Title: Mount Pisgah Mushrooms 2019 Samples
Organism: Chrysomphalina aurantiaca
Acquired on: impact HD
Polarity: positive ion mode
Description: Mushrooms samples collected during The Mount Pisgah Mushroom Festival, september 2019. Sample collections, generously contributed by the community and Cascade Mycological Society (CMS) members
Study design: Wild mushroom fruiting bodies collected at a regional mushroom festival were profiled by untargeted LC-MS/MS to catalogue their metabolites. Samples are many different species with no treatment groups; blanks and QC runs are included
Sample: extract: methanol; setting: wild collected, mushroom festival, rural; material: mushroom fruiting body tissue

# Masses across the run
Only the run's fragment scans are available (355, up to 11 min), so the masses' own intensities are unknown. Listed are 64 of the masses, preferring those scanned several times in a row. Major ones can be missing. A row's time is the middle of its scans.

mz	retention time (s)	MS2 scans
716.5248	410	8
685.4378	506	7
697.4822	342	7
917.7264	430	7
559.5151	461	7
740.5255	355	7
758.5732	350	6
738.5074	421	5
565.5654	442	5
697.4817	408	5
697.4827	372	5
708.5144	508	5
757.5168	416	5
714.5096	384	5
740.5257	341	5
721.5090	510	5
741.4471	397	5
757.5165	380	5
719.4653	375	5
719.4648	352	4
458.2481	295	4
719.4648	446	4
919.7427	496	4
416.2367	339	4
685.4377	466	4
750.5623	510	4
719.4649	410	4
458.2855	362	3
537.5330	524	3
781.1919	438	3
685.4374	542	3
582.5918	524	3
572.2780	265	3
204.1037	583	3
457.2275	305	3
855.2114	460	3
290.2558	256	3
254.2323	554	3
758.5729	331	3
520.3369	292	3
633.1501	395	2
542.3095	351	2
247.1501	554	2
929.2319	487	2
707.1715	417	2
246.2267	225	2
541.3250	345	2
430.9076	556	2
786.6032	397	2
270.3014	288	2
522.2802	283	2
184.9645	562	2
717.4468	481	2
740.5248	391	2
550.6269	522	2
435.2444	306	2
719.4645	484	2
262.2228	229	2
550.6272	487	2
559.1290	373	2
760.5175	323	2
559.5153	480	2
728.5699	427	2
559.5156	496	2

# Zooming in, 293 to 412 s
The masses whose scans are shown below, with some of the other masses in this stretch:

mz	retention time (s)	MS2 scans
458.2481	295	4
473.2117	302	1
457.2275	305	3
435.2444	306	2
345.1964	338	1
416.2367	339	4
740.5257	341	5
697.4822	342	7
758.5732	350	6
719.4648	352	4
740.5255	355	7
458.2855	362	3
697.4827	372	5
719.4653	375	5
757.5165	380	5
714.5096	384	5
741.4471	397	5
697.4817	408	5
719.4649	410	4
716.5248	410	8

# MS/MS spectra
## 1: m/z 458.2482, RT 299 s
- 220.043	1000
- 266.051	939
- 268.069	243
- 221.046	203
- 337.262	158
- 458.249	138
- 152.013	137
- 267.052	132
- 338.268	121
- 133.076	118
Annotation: No confident formula. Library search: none.

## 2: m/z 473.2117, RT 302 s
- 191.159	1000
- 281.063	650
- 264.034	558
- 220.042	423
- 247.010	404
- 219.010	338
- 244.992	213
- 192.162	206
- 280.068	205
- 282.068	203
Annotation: No confident formula. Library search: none.

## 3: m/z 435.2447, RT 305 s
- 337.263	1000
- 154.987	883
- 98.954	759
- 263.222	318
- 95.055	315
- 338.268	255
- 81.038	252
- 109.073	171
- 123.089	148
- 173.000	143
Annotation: No confident formula. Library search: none.

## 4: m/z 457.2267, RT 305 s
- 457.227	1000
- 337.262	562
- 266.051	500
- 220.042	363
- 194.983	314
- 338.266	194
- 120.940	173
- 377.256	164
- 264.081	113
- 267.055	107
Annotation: No confident formula. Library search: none.

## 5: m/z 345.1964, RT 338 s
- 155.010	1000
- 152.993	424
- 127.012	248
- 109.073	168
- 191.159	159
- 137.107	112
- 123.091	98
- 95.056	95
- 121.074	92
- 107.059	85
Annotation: No confident formula. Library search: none.

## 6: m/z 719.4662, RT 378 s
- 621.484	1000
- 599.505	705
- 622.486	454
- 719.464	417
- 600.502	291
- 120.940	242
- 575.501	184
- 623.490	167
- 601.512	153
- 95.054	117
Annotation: Tentative composition C39H69NaO8P+.

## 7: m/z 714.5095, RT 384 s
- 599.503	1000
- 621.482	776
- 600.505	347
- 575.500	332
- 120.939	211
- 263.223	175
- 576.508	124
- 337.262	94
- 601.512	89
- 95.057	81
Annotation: Tentative composition C39H73NO8P+. This scan alone may not settle the call.
Peak assignments:
- 263.223 C14H31O4+
- 576.508 C37H68O4+•
- 621.482 C34H70O7P+ loss of C5H3NO

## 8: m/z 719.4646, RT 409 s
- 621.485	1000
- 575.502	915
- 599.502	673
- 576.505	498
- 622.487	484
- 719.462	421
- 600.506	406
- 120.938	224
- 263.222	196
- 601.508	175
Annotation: Likely the lipid PA 36:4 (C39H69O8P, [M+Na]+). This scan alone may not settle the call.
Peak assignments:
- 263.222 C14H31O4+
- 599.502 C37H68NaO4+ loss of C2HO4P
- 621.485 C39H66NaO4+ loss of H3PO4
- 719.462 precursor

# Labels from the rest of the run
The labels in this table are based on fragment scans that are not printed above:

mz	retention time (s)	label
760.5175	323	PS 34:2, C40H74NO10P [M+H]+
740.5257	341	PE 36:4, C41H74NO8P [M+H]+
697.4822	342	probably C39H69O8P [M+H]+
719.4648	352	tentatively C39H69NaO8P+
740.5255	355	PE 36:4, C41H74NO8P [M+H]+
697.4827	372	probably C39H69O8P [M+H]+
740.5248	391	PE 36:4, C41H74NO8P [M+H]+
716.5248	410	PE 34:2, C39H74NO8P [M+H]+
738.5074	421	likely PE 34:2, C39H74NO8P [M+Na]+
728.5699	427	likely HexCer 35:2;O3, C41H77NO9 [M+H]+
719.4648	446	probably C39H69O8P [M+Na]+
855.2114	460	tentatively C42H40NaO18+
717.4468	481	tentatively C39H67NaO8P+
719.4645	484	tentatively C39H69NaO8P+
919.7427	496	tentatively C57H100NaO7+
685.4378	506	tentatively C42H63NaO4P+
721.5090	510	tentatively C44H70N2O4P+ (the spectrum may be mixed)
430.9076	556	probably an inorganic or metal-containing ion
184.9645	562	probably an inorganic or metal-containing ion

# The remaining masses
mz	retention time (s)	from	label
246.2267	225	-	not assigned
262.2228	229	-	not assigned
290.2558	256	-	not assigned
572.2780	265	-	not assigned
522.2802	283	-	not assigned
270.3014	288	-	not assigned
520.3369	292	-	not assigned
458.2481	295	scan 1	not assigned
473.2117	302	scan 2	not assigned
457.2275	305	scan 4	not assigned
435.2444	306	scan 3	not assigned
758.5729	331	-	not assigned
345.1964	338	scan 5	not assigned
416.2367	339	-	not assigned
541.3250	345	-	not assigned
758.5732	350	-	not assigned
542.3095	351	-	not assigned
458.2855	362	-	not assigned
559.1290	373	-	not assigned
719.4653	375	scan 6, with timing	probably [M+Na]+ of the molecule that gives 697.4827 (C39H69O8P)
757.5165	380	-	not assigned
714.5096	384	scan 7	tentatively C39H73NO8P+
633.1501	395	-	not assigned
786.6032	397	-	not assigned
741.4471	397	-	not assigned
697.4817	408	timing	probably [M+H]+ of the molecule that gives 719.4649 (likely PA 36:4)
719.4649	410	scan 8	likely PA 36:4, C39H69O8P [M+Na]+
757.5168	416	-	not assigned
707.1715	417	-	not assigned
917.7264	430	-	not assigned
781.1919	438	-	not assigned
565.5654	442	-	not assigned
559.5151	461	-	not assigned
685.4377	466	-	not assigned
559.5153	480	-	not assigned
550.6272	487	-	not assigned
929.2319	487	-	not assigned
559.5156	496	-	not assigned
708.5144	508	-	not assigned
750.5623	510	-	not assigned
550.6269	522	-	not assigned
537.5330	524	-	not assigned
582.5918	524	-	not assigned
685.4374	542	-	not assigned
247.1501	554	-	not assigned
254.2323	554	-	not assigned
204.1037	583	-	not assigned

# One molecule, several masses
- At 372 s, 2 masses probably come from one molecule, C39H69O8P: 697.4827 [M+H]+ and 719.4653 [M+Na]+.
- At 410 s, 2 masses probably come from one molecule, likely PA 36:4 (C39H69O8P): 719.4649 [M+Na]+ and 697.4817 [M+H]+.